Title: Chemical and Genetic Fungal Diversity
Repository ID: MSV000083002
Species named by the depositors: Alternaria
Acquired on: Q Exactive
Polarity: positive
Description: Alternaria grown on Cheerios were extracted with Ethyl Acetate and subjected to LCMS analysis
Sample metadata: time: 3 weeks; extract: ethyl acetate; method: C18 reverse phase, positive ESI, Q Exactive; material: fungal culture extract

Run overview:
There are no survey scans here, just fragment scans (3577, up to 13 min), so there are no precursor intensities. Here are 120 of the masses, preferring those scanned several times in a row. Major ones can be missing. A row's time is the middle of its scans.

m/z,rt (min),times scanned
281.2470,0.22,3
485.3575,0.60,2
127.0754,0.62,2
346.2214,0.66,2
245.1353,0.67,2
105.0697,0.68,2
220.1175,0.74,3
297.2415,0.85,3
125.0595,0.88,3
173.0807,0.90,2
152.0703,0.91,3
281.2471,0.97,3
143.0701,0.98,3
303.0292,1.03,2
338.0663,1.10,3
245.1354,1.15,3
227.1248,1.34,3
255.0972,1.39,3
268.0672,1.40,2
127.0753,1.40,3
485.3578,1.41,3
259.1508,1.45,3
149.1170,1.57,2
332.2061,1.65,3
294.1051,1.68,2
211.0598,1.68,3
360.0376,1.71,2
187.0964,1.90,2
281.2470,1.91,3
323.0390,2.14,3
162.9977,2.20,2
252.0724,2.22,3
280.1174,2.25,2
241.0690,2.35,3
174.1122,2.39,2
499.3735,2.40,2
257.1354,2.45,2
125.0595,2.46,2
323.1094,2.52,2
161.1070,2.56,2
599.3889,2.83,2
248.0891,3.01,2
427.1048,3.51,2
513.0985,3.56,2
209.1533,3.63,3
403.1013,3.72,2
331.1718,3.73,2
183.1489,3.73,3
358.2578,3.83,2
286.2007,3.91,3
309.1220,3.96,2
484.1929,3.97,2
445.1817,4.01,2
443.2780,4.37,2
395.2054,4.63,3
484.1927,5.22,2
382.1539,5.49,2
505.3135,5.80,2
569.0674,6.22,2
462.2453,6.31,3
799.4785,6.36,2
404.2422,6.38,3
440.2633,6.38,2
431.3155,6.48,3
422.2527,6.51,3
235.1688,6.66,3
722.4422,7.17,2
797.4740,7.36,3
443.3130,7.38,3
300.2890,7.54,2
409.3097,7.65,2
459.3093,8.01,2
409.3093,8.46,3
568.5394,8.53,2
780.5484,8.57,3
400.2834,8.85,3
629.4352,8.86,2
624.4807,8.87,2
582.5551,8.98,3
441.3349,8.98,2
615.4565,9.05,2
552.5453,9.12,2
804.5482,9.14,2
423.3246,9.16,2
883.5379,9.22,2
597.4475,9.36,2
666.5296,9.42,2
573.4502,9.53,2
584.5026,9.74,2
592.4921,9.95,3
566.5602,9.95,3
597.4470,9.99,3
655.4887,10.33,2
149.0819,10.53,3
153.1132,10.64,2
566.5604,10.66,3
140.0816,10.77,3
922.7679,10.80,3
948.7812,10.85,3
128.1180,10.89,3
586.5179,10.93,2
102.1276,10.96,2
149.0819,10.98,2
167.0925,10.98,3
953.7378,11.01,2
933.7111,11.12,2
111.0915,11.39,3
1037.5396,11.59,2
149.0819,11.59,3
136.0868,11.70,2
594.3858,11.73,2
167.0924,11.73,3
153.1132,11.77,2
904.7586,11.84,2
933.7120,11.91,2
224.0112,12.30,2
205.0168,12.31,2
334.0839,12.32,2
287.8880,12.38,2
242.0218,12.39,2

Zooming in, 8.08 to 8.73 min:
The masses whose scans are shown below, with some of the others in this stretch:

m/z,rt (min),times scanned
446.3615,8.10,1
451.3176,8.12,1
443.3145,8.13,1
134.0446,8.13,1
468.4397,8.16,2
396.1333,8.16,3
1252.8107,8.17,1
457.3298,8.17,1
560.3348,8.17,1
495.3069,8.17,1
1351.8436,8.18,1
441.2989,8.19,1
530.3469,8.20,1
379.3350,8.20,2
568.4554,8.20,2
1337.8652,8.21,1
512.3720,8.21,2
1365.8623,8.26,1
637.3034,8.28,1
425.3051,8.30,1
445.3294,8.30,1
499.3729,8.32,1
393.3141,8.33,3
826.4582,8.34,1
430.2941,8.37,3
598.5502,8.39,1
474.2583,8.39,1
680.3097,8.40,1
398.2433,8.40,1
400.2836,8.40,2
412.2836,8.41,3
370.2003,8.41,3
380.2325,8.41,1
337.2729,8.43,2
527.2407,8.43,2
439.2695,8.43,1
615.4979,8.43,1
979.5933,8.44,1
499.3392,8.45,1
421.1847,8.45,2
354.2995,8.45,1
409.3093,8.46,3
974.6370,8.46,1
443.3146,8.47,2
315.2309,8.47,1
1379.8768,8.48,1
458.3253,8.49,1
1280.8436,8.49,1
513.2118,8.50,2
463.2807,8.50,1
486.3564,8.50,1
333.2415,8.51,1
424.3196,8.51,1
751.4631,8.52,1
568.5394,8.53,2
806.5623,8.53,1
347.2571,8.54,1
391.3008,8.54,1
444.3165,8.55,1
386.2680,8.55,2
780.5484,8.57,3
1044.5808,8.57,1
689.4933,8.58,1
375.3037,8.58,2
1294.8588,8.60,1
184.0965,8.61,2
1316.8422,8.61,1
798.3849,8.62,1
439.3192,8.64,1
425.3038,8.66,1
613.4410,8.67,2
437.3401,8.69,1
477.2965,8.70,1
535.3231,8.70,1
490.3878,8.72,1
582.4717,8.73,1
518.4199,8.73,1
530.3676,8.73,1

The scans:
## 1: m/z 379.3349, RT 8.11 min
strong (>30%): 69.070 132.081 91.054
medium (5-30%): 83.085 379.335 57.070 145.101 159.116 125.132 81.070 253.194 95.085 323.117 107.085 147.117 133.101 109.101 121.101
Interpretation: Ion formula C28H43+; adduct and structure open. (p = 1.00).
Peaks: 57.070 = C4H9+; 69.070 = C5H9+; 81.070 = C6H9+; 83.085 = C6H11+; 91.054 = C7H7+; 95.085 = C7H11+; 107.085 = C8H11+; 109.101 = C8H13+; 121.101 = C9H13+; 125.132 = C9H17+; 133.101 = C10H13+; 145.101 = C11H13+; 147.117 = C11H15+; 159.116 = C12H15+; 253.194 = C19H25+ (loss of C9H18); 379.335 = C28H43+ precursor
Ranked candidates: Ergosterol, CC(C)C(C)C=CC(C)C1CCC2C3=CC=C4CC(O)CCC4(C)C3CCC21C as [M+H-H2O]+, p=26%; CC(C)C(C)C=CC(C)C1CCC2C3C(O)C=C4CC(O)CCC4(C)C3CCC12C as [M+H-2H2O]+, p=8%; CC1=C(C=CC2=CCCC3(C)C2CCC3C(C)C=CC(C)C(C)C)CC(O)CC1 as [M+H-H2O]+, p=4%; ergosta-7,22-diene-3beta,6beta-diol, CC(C)C(C)C=CC(C)C1CCC2C3=CC(O)C4CC(O)CCC4(C)C3CCC21C as [M+H-2H2O]+, p=3%; other, p=59%

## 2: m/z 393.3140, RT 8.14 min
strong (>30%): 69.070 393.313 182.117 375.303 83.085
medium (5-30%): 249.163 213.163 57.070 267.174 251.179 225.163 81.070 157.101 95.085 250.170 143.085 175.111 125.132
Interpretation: Ion formula C28H41O+; adduct and structure open. (p = 0.96).
Peaks: 57.070 = C4H9+; 69.070 = C5H9+; 81.070 = C6H9+; 83.085 = C6H11+; 95.085 = C7H11+; 125.132 = C9H17+; 143.085 = C11H11+; 157.101 = C12H13+; 175.111 = C12H15O+; 213.163 = C16H21+ (loss of C12H20O); 225.163 = C17H21+ (loss of C11H20O); 249.163 = C19H21+ (loss of C9H20O); 251.179 = C19H23+ (loss of C9H18O); 267.174 = C19H23O+ (loss of C9H18); 375.303 = C28H39+ (loss of H2O); 393.313 = C28H41O+ precursor

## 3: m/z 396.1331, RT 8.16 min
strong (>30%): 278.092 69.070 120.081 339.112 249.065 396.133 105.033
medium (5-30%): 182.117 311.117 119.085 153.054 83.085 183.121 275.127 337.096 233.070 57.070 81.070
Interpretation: [M+H]+ of C24H17N3O3; best candidate, uncertain: CN1C(=O)c2ccccc2-n2c(nc3ccccc3c2=O)C12OC2c1ccccc1. (p = 0.53). Likely class: Pyrimidodiazepines.
Peaks: 81.070 = C6H9+; 105.033 = C7H5O+; 120.081 = C8H10N+; 153.054 = C8H9O3+; 233.070 = C15H9N2O+ (loss of C9H9NO2); 249.065 = C15H9N2O2+ (loss of C9H9NO); 278.092 = C16H12N3O2+ (loss of C8H6O); 311.117 = C21H15N2O+ (loss of C3H3NO2); 337.096 = C22H13N2O2+ (loss of C2H5NO); 339.112 = C22H15N2O2+ (loss of C2H3NO); 396.133 = C24H18N3O3+ precursor
Ranked candidates for C24H17N3O3 [M+H]+: CN1C(=O)c2ccccc2-n2c(nc3ccccc3c2=O)C12OC2c1ccccc1, p=53%; other, p=47%

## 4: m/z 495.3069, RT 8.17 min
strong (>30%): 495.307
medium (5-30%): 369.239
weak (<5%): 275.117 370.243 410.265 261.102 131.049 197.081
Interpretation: Ion formula C29H44NaO5+; adduct and structure open. Another ion of the same compound would help confirm this. (p = 0.96).
Peaks: 131.049 = C9H7O+; 197.081 = C10H13O4+; 369.239 = C22H34NaO3+ (loss of C7H10O2); 495.307 = C29H44NaO5+ precursor

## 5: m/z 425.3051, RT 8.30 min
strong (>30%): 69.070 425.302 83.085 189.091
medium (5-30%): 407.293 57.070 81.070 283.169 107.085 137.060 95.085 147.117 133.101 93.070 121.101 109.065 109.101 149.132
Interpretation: Ion formula C28H41O3+; adduct and structure open. (p = 1.00).
Peaks: 57.070 = C4H9+; 69.070 = C5H9+; 81.070 = C6H9+; 83.085 = C6H11+; 93.070 = C7H9+; 95.085 = C7H11+; 107.085 = C8H11+; 109.065 = C7H9O+; 109.101 = C8H13+; 121.101 = C9H13+; 133.101 = C10H13+; 137.060 = C8H9O2+; 147.117 = C11H15+; 149.132 = C11H17+; 189.091 = C12H13O2+; 283.169 = C19H23O2+ (loss of C9H18O); 407.293 = C28H39O2+ (loss of H2O); 425.302 = C28H41O3+ precursor

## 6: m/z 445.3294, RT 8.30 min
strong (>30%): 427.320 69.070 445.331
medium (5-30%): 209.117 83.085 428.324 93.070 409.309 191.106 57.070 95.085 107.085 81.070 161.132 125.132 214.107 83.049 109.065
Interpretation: Ion formula C28H45O4+; adduct and structure open. (p = 1.00).
Peaks: 57.070 = C4H9+; 69.070 = C5H9+; 81.070 = C6H9+; 83.049 = C5H7O+; 83.085 = C6H11+; 93.070 = C7H9+; 95.085 = C7H11+; 107.085 = C8H11+; 109.065 = C7H9O+; 125.132 = C9H17+; 161.132 = C12H17+; 191.106 = C12H15O2+; 209.117 = C12H17O3+; 409.309 = C28H41O2+ (loss of 2 H2O); 427.320 = C28H43O3+ (loss of H2O); 445.331 = C28H45O4+ precursor

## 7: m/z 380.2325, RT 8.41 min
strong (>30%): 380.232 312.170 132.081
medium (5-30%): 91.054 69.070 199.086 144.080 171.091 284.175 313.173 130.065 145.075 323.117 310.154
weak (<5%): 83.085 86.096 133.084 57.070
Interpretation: C23H30N3O2+; most likely C23H29N3O2 as [M+H]+. No structure assigned. (p = 0.91).
Peaks: 57.070 = C4H9+; 69.070 = C5H9+; 83.085 = C6H11+; 86.096 = C5H12N+; 91.054 = C7H7+; 130.065 = C9H8N+; 132.081 = C9H10N+; 144.080 = C10H10N+; 145.075 = C9H9N2+; 171.091 = C11H11N2+; 199.086 = C12H11N2O+ (loss of C11H19NO); 284.175 = C17H22N3O+ (loss of C6H8O); 310.154 = C18H20N3O2+ (loss of C5H10); 312.170 = C18H22N3O2+ (loss of C5H8); 380.232 = C23H30N3O2+ precursor

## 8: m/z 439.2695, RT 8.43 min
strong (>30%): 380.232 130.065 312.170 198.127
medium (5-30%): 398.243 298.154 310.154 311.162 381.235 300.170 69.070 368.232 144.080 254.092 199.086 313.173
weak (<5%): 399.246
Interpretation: C25H35N4O3+; most likely C25H34N4O3 as [M+H]+. No structure assigned. (p = 0.82).
Peaks: 69.070 = C5H9+; 130.065 = C9H8N+; 144.080 = C10H10N+; 198.127 = C14H16N+; 199.086 = C12H11N2O+; 254.092 = C14H12N3O2+ (loss of C11H23NO); 298.154 = C17H20N3O2+ (loss of C8H15NO); 300.170 = C17H22N3O2+ (loss of C8H13NO); 310.154 = C18H20N3O2+ (loss of C7H15NO); 311.162 = C18H21N3O2+•; 312.170 = C18H22N3O2+ (loss of C7H13NO); 368.232 = C22H30N3O2+ (loss of C3H5NO); 380.232 = C23H30N3O2+ (loss of C2H5NO); 398.243 = C23H32N3O3+ (loss of C2H3N)

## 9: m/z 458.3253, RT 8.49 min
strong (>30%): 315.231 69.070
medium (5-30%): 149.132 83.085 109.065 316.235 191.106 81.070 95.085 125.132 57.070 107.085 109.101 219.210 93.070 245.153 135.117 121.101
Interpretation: [M+NH4]+ of C28H40O4; best candidate, uncertain: Jiangxienone, CC(C)C(C)C=CC(C)C1CCC2C(=CC(=O)OC3(C)CCC=CC3=O)C(=O)CCC21C. (p = 0.59).
Peaks: 57.070 = C4H9+; 69.070 = C5H9+; 81.070 = C6H9+; 83.085 = C6H11+; 93.070 = C7H9+; 95.085 = C7H11+; 107.085 = C8H11+; 109.065 = C7H9O+; 109.101 = C8H13+; 121.101 = C9H13+; 125.132 = C9H17+; 135.117 = C10H15+; 149.132 = C11H17+; 191.106 = C12H15O2+; 219.210 = C16H27+; 245.153 = C16H21O2+; 315.231 = C21H31O2+ (loss of C7H13NO2)
Ranked candidates for C28H40O4 [M+NH4]+: Jiangxienone, CC(C)C(C)C=CC(C)C1CCC2C(=CC(=O)OC3(C)CCC=CC3=O)C(=O)CCC21C, p=59%; other, p=41%

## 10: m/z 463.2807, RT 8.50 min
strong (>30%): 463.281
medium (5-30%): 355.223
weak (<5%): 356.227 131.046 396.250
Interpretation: Appears at about the same time as scan 9, and together they fit one molecule, C28H40O4, as [M+NH4]+ there and [M+Na]+ here. The ion is then C28H40NaO4+.
Peaks: 131.046 = C7H8NaO+; 355.223 = C21H32NaO3+ (loss of C7H8O); 463.281 = C28H40NaO4+ precursor
Ranked candidates for C28H40O4 [M+Na]+: Jiangxienone, CC(C)C(C)C=CC(C)C1CCC2C(=CC(=O)OC3(C)CCC=CC3=O)C(=O)CCC21C, p=48%; other, p=52%

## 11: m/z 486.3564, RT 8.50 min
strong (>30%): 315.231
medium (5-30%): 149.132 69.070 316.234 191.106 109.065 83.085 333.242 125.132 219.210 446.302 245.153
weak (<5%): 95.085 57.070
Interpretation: Ion formula probably C30H48NO4+. Another ion of the same compound would help confirm this. (p = 0.73).
Peaks: 57.070 = C4H9+; 69.070 = C5H9+; 83.085 = C6H11+; 95.085 = C7H11+; 109.065 = C7H9O+; 125.132 = C9H17+; 149.132 = C11H17+; 191.106 = C12H15O2+; 219.210 = C16H27+; 245.153 = C16H21O2+; 315.231 = C21H31O2+ (loss of C9H17NO2); 333.242 = C21H33O3+ (loss of C9H15NO)

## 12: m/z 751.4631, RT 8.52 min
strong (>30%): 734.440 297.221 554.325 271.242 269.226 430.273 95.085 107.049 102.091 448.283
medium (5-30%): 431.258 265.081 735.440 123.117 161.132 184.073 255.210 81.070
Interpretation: Low-mass fragments fit 161.132 C12H17+, 123.117 C9H15+, 107.049 C7H7O+, 102.091 C5H12NO+, 95.085 C7H11+, 81.070 C6H9+. Tentative formulas, best first: C45H64N2NaO6+, score 0.24. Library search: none.

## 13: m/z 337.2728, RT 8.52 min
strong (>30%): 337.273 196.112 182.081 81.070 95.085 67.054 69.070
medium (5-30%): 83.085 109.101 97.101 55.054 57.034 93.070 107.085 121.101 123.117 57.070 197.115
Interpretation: Ion formula C21H37O3+; adduct and structure open. (p = 0.93).
Peaks: 55.054 = C4H7+; 57.034 = C3H5O+; 57.070 = C4H9+; 67.054 = C5H7+; 69.070 = C5H9+; 81.070 = C6H9+; 83.085 = C6H11+; 93.070 = C7H9+; 95.085 = C7H11+; 97.101 = C7H13+; 107.085 = C8H11+; 109.101 = C8H13+; 121.101 = C9H13+; 123.117 = C9H15+; 337.273 = C21H37O3+ precursor

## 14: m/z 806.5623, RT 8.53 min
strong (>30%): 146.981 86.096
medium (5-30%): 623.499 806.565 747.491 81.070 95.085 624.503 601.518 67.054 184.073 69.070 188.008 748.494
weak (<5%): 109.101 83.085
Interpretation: C44H82NNaO8P+; most likely C44H82NO8P as [M+Na]+. No structure assigned. (p = 0.84). Likely class: Glycerophospholipids.
Peaks: 67.054 = C5H7+; 69.070 = C5H9+; 81.070 = C6H9+; 83.085 = C6H11+; 86.096 = C5H12N+; 95.085 = C7H11+; 109.101 = C8H13+; 146.981 = C2H5NaO4P+; 188.008 = C4H8NNaO4P+; 601.518 = C39H69O4+; 747.491 = C41H73NaO8P+ (loss of C3H9N); 806.565 = C44H82NNaO8P+ precursor

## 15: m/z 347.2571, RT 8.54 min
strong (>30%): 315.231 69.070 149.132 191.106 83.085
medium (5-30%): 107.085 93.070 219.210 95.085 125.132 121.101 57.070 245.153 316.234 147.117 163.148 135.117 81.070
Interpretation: C22H35O3+; most likely C22H34O3 as [M+H]+. No structure assigned. (p = 0.82).
Peaks: 57.070 = C4H9+; 69.070 = C5H9+; 81.070 = C6H9+; 83.085 = C6H11+; 93.070 = C7H9+; 95.085 = C7H11+; 107.085 = C8H11+; 121.101 = C9H13+; 125.132 = C9H17+; 135.117 = C10H15+; 147.117 = C11H15+; 149.132 = C11H17+ (loss of C11H18O3); 163.148 = C12H19+ (loss of C10H16O3); 191.106 = C12H15O2+ (loss of C10H20O); 219.210 = C16H27+ (loss of C6H8O3); 245.153 = C16H21O2+ (loss of C6H14O); 315.231 = C21H31O2+ (loss of CH4O)
Ranked candidates for C22H34O3 [M+H]+: Volemolide, COC12CCC3(C)C(CCC3C(C)C=CC(C)C(C)C)C1=CC(=O)O2, p=43%; COC(=O)C1=CC(=O)CCC2(C)C1CCC2C(C)C=CC(C)C(C)C, p=6%; Demethylincisterol A5, CC(=CC(C)C1CCC2C3=CC(=O)OC3(O)CCC21C)C(C)C(C)C, p=4%; other, p=47%

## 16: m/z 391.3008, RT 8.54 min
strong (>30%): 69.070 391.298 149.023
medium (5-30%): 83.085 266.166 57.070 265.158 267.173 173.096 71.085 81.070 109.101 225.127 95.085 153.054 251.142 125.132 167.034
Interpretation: Low-mass fragments fit 153.054 C8H9O3+, 125.132 C9H17+, 109.101 C8H13+, 95.085 C7H11+, 83.085 C6H11+, 81.070 C6H9+, 71.085 C5H11+, 69.070 C5H9+, 57.070 C4H9+. No formula scored well. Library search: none.

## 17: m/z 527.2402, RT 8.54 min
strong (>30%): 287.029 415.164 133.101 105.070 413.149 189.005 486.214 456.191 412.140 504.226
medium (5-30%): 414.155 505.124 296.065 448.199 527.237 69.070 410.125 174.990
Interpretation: Low-mass fragments fit 133.101 C10H13+, 105.070 C8H9+, 69.070 C5H9+. No formula scored well. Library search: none.

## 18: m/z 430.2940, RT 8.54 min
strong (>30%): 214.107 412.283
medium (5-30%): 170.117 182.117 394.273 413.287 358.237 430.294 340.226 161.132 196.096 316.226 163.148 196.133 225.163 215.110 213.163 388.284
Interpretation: C26H39NO4, [M+H]+, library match (level 2). SMILES CCC(C)c1c(O)c(C(=O)C2C3C(C)CC(C)CC3C=CC2C2(C)OC2C)c(O)n1C A positional isomer or stereoisomer could give the same spectrum.
Peaks: 161.132 = C12H17+; 163.148 = C12H19+; 170.117 = C9H16NO2+; 182.117 = C10H16NO2+; 196.096 = C10H14NO3+; 196.133 = C11H18NO2+; 213.163 = C16H21+; 214.107 = C10H16NO4+; 225.163 = C17H21+; 316.226 = C20H30NO2+ (loss of C6H10O2); 340.226 = C22H30NO2+ (loss of C4H10O2); 358.237 = C22H32NO3+ (loss of C4H8O); 388.284 = C24H38NO3+ (loss of C2H2O); 394.273 = C26H36NO2+ (loss of 2 H2O); 412.283 = C26H38NO3+ (loss of H2O); 430.294 = C26H40NO4+ precursor

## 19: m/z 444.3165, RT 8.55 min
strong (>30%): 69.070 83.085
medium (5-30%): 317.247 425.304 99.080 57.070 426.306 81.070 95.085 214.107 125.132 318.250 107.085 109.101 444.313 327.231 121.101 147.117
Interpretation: Ion formula probably C28H43O4+. The selected precursor is its M+1 isotope peak. (p = 0.58)

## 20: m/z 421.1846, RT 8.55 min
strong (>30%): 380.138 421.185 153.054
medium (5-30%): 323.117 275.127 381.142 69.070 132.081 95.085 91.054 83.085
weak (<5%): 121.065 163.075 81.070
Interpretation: C22H29O8+; most likely C22H28O8 as [M+H]+. No structure assigned.

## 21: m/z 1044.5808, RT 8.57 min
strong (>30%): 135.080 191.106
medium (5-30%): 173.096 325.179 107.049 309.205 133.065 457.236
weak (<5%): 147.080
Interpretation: C63H82NO12+; most likely C63H78O12 as [M+NH4]+. No structure assigned. (p = 0.77).
Peaks: 107.049 = C7H7O+; 133.065 = C9H9O+; 135.080 = C9H11O+; 147.080 = C10H11O+; 173.096 = C12H13O+; 191.106 = C12H15O2+; 309.205 = C18H29O4+; 325.179 = C21H25O3+; 457.236 = C30H33O4+

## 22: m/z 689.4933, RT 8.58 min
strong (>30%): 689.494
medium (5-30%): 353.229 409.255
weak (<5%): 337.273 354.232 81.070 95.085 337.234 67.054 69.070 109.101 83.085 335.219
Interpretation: Ion formula probably C39H70NaO8+. Another ion of the same compound would help confirm this. (p = 0.52).
Peaks: 67.054 = C5H7+; 69.070 = C5H9+; 81.070 = C6H9+; 83.085 = C6H11+; 95.085 = C7H11+; 109.101 = C8H13+; 335.219 = C18H32NaO4+; 337.234 = C18H34NaO4+; 337.273 = C21H37O3+; 353.229 = C18H34NaO5+; 409.255 = C21H38NaO6+; 689.494 = C39H70NaO8+ precursor

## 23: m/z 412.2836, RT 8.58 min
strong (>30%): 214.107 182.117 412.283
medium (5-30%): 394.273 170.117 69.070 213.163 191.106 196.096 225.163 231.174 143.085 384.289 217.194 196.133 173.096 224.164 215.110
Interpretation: Ion formula C26H38NO3+; adduct and structure open. (p = 0.99).
Peaks: 69.070 = C5H9+; 143.085 = C11H11+; 170.117 = C9H16NO2+; 173.096 = C12H13O+; 182.117 = C10H16NO2+; 191.106 = C12H15O2+; 196.096 = C10H14NO3+; 196.133 = C11H18NO2+; 213.163 = C16H21+ (loss of C10H17NO3); 217.194 = C16H25+ (loss of C10H13NO3); 224.164 = C13H22NO2+ (loss of C13H16O); 225.163 = C17H21+ (loss of C9H17NO3); 231.174 = C16H23O+ (loss of C10H15NO2); 384.289 = C25H38NO2+ (loss of CO); 394.273 = C26H36NO2+ (loss of H2O); 412.283 = C26H38NO3+ precursor

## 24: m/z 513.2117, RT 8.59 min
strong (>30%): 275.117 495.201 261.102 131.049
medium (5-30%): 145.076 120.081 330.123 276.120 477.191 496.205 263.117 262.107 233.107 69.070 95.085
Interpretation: C29H29N4O5+; most likely C29H28N4O5 as [M+H]+. No structure assigned. (p = 0.99).
Peaks: 69.070 = C5H9+; 95.085 = C7H11+; 120.081 = C8H10N+; 131.049 = C9H7O+; 145.076 = C9H9N2+; 233.107 = C16H13N2+; 261.102 = C17H13N2O+; 263.117 = C17H15N2O+; 275.117 = C18H15N2O+; 330.123 = C20H16N3O2+ (loss of C9H13NO3); 477.191 = C29H25N4O3+ (loss of 2 H2O); 495.201 = C29H27N4O4+ (loss of H2O)

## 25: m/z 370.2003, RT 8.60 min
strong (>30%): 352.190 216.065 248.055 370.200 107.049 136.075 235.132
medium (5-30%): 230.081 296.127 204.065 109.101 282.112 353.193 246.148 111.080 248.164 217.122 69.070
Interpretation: Ion formula C22H28NO4+; adduct and structure open. (p = 1.00).
Peaks: 69.070 = C5H9+; 107.049 = C7H7O+; 109.101 = C8H13+; 111.080 = C7H11O+; 136.075 = C8H10NO+; 204.065 = C11H10NO3+ (loss of C11H18O); 216.065 = C12H10NO3+ (loss of C10H18O); 217.122 = C14H17O2+ (loss of C8H11NO2); 230.081 = C13H12NO3+ (loss of C9H16O); 235.132 = C14H19O3+ (loss of C8H9NO); 246.148 = C15H20NO2+ (loss of C7H8O2); 248.164 = C15H22NO2+ (loss of C7H6O2); 282.112 = C17H16NO3+ (loss of C5H12O); 296.127 = C18H18NO3+ (loss of C4H10O); 352.190 = C22H26NO3+ (loss of H2O); 370.200 = C22H28NO4+ precursor

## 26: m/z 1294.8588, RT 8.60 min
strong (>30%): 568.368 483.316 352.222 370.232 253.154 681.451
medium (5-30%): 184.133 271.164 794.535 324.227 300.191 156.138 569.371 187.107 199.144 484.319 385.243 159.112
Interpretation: Low-mass fragments fit 159.112 C7H15N2O2+, 156.138 C9H18NO+. No formula scored well. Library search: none.

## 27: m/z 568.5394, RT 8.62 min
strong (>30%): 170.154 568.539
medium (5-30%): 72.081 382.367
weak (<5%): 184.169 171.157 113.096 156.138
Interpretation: Level 4: C34H69N3O3 | [M+H]+.
Peaks: 72.081 = C4H10N+; 113.096 = C7H13O+; 156.138 = C9H18NO+; 170.154 = C10H20NO+; 184.169 = C11H22NO+; 382.367 = C24H48NO2+ (loss of C10H22N2O); 568.539 = C34H70N3O3+ precursor

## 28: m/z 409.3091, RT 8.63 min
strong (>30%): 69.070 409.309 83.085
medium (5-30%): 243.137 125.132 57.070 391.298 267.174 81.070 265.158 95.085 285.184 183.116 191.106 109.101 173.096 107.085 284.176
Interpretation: Ion formula C28H41O2+; adduct and structure open. (p = 0.97).
Peaks: 57.070 = C4H9+; 69.070 = C5H9+; 81.070 = C6H9+; 83.085 = C6H11+; 95.085 = C7H11+; 107.085 = C8H11+; 109.101 = C8H13+; 125.132 = C9H17+; 173.096 = C12H13O+; 183.116 = C14H15+; 191.106 = C12H15O2+; 243.137 = C16H19O2+ (loss of C12H22); 265.158 = C19H21O+ (loss of C9H20O); 267.174 = C19H23O+ (loss of C9H18O); 285.184 = C19H25O2+ (loss of C9H16); 391.298 = C28H39O+ (loss of H2O); 409.309 = C28H41O2+ precursor

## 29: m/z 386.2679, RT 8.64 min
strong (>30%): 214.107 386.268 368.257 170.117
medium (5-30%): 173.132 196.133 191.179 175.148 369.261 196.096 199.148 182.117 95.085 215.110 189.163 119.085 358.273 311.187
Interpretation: C24H36NO3+; most likely C24H35NO3 as [M+H]+. No structure assigned. (p = 0.92).
Peaks: 95.085 = C7H11+; 119.085 = C9H11+; 170.117 = C9H16NO2+; 173.132 = C13H17+; 175.148 = C13H19+; 182.117 = C10H16NO2+; 189.163 = C14H21+ (loss of C10H15NO3); 191.179 = C14H23+ (loss of C10H13NO3); 196.096 = C10H14NO3+ (loss of C14H22); 196.133 = C11H18NO2+ (loss of C13H18O); 199.148 = C15H19+ (loss of C9H17NO3); 358.273 = C23H36NO2+ (loss of CO); 368.257 = C24H34NO2+ (loss of H2O); 386.268 = C24H36NO3+ precursor

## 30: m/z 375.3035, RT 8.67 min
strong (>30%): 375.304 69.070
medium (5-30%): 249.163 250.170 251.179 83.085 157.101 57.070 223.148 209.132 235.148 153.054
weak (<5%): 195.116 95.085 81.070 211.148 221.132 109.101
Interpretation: Ion formula C28H39+; adduct and structure open. (p = 1.00).
Peaks: 57.070 = C4H9+; 69.070 = C5H9+; 81.070 = C6H9+; 83.085 = C6H11+; 95.085 = C7H11+; 109.101 = C8H13+; 157.101 = C12H13+; 195.116 = C15H15+ (loss of C13H24); 209.132 = C16H17+ (loss of C12H22); 211.148 = C16H19+ (loss of C12H20); 221.132 = C17H17+ (loss of C11H22); 223.148 = C17H19+ (loss of C11H20); 235.148 = C18H19+ (loss of C10H20); 249.163 = C19H21+ (loss of C9H18); 250.170 = C19H22+•; 251.179 = C19H23+ (loss of C9H16); 375.304 = C28H39+ precursor

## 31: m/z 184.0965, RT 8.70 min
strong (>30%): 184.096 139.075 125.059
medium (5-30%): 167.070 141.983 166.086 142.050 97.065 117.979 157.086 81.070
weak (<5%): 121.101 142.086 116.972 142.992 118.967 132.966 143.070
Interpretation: Ion formula C9H14NO3+; adduct and structure open. (p = 0.99).
Peaks: 81.070 = C6H9+ (loss of C3H5NO3); 97.065 = C6H9O+ (loss of C3H5NO2); 125.059 = C7H9O2+ (loss of C2H5NO); 139.075 = C8H11O2+ (loss of CH3NO); 142.050 = C6H8NO3+ (loss of C3H6); 142.086 = C7H12NO2+ (loss of C2H2O); 143.070 = C7H11O3+ (loss of C2H3N); 157.086 = C8H13O3+ (loss of HCN); 166.086 = C9H12NO2+ (loss of H2O); 167.070 = C9H11O3+ (loss of NH3); 184.096 = C9H14NO3+ precursor
Ranked candidates for C9H13NO3 [M+H]+: 3-Aipta, CC(=O)C1=C(O)C(C(C)C)NC1=O, p=10%; other, p=90%

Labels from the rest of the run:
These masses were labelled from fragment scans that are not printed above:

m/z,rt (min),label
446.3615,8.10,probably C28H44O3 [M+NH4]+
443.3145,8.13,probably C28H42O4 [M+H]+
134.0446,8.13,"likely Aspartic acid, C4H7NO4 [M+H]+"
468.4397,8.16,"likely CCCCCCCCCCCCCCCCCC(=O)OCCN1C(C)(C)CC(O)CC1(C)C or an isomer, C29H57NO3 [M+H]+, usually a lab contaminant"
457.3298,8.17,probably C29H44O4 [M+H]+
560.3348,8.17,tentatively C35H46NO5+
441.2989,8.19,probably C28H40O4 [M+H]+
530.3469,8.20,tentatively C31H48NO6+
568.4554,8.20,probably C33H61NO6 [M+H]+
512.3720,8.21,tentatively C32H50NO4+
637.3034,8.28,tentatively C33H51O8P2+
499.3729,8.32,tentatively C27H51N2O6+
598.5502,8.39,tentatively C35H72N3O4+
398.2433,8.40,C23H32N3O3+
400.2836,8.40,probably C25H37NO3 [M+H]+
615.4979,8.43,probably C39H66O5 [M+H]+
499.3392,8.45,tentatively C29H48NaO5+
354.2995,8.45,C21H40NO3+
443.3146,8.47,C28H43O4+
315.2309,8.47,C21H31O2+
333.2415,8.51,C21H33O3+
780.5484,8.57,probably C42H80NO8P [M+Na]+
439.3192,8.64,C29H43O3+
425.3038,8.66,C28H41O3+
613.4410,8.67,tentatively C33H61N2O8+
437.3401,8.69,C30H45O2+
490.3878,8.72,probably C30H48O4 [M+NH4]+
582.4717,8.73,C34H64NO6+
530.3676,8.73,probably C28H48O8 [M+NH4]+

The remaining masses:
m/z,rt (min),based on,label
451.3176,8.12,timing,probably [M+Na]+ of the molecule that gives 446.3615 (C28H44O3)
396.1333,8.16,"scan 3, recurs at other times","tentatively CN1C(=O)c2ccccc2-n2c(nc3ccccc3c2=O)C12OC2c1ccccc1, C24H17N3O3 [M+H]+ (perhaps background, or a peak's tail)"
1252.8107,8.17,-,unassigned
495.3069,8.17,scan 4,probably C29H44NaO5+
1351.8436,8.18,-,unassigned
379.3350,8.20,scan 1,C28H43+
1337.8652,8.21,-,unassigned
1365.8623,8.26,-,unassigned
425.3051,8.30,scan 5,C28H41O3+
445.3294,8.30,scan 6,C28H45O4+
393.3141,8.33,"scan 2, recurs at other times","C28H41O+ (perhaps background, or a peak's tail)"
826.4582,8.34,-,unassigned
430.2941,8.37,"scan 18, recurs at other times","putatively CCC(C)c1c(O)c(C(=O)C2C3C(C)CC(C)CC3C=CC2C2(C)OC2C)c(O)n1C, C26H39NO4 [M+H]+ (perhaps background, or a peak's tail)"
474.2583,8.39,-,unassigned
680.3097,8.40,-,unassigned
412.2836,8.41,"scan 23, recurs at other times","C26H38NO3+ (perhaps background, or a peak's tail)"
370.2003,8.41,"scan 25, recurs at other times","C22H28NO4+ (perhaps background, or a peak's tail)"
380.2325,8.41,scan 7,probably C23H29N3O2 [M+H]+
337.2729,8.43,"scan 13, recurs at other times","C21H37O3+ (perhaps background, or a peak's tail)"
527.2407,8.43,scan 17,unassigned
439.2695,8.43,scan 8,probably C25H34N4O3 [M+H]+
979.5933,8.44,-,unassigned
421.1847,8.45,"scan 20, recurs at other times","probably C22H28O8 [M+H]+ (perhaps background, or a peak's tail)"
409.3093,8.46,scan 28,C28H41O2+
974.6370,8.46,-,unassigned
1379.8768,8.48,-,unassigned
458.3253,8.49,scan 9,"tentatively Jiangxienone, C28H40O4 [M+NH4]+"
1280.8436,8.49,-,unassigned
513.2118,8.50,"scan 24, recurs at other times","probably C29H28N4O5 [M+H]+ (perhaps background, or a peak's tail)"
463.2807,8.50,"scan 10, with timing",probably [M+Na]+ of the molecule that gives 458.3253 (tentatively Jiangxienone)
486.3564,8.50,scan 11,tentatively C30H48NO4+
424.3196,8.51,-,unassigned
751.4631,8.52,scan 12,unassigned
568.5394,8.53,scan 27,probably C34H69N3O3 [M+H]+
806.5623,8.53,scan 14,probably C44H82NO8P [M+Na]+
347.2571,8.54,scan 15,probably C22H34O3 [M+H]+
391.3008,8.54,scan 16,unassigned
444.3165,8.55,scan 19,perhaps an isotope peak of C28H43O4+
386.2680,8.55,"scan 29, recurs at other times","probably C24H35NO3 [M+H]+ (perhaps background, or a peak's tail)"
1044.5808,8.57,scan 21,probably C63H78O12 [M+NH4]+
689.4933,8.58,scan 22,tentatively C39H70NaO8+
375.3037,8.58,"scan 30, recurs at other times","C28H39+ (perhaps background, or a peak's tail)"
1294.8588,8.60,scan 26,unassigned
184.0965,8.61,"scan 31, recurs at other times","C9H14NO3+ (perhaps background, or a peak's tail)"
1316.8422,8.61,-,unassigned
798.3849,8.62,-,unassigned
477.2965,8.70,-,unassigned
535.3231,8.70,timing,probably [M+Na]+ of the molecule that gives 530.3676 (C28H48O8)
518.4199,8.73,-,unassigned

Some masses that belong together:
- At 8.10 min, 2 masses probably come from one molecule, C28H44O3: 446.3615 [M+NH4]+ and 451.3176 [M+Na]+.
- At 8.49 min, 2 masses probably come from one molecule, tentatively Jiangxienone (C28H40O4): 458.3253 [M+NH4]+ and 463.2807 [M+Na]+.
- At 8.73 min, 2 masses probably come from one molecule, C28H48O8: 530.3676 [M+NH4]+ and 535.3231 [M+Na]+.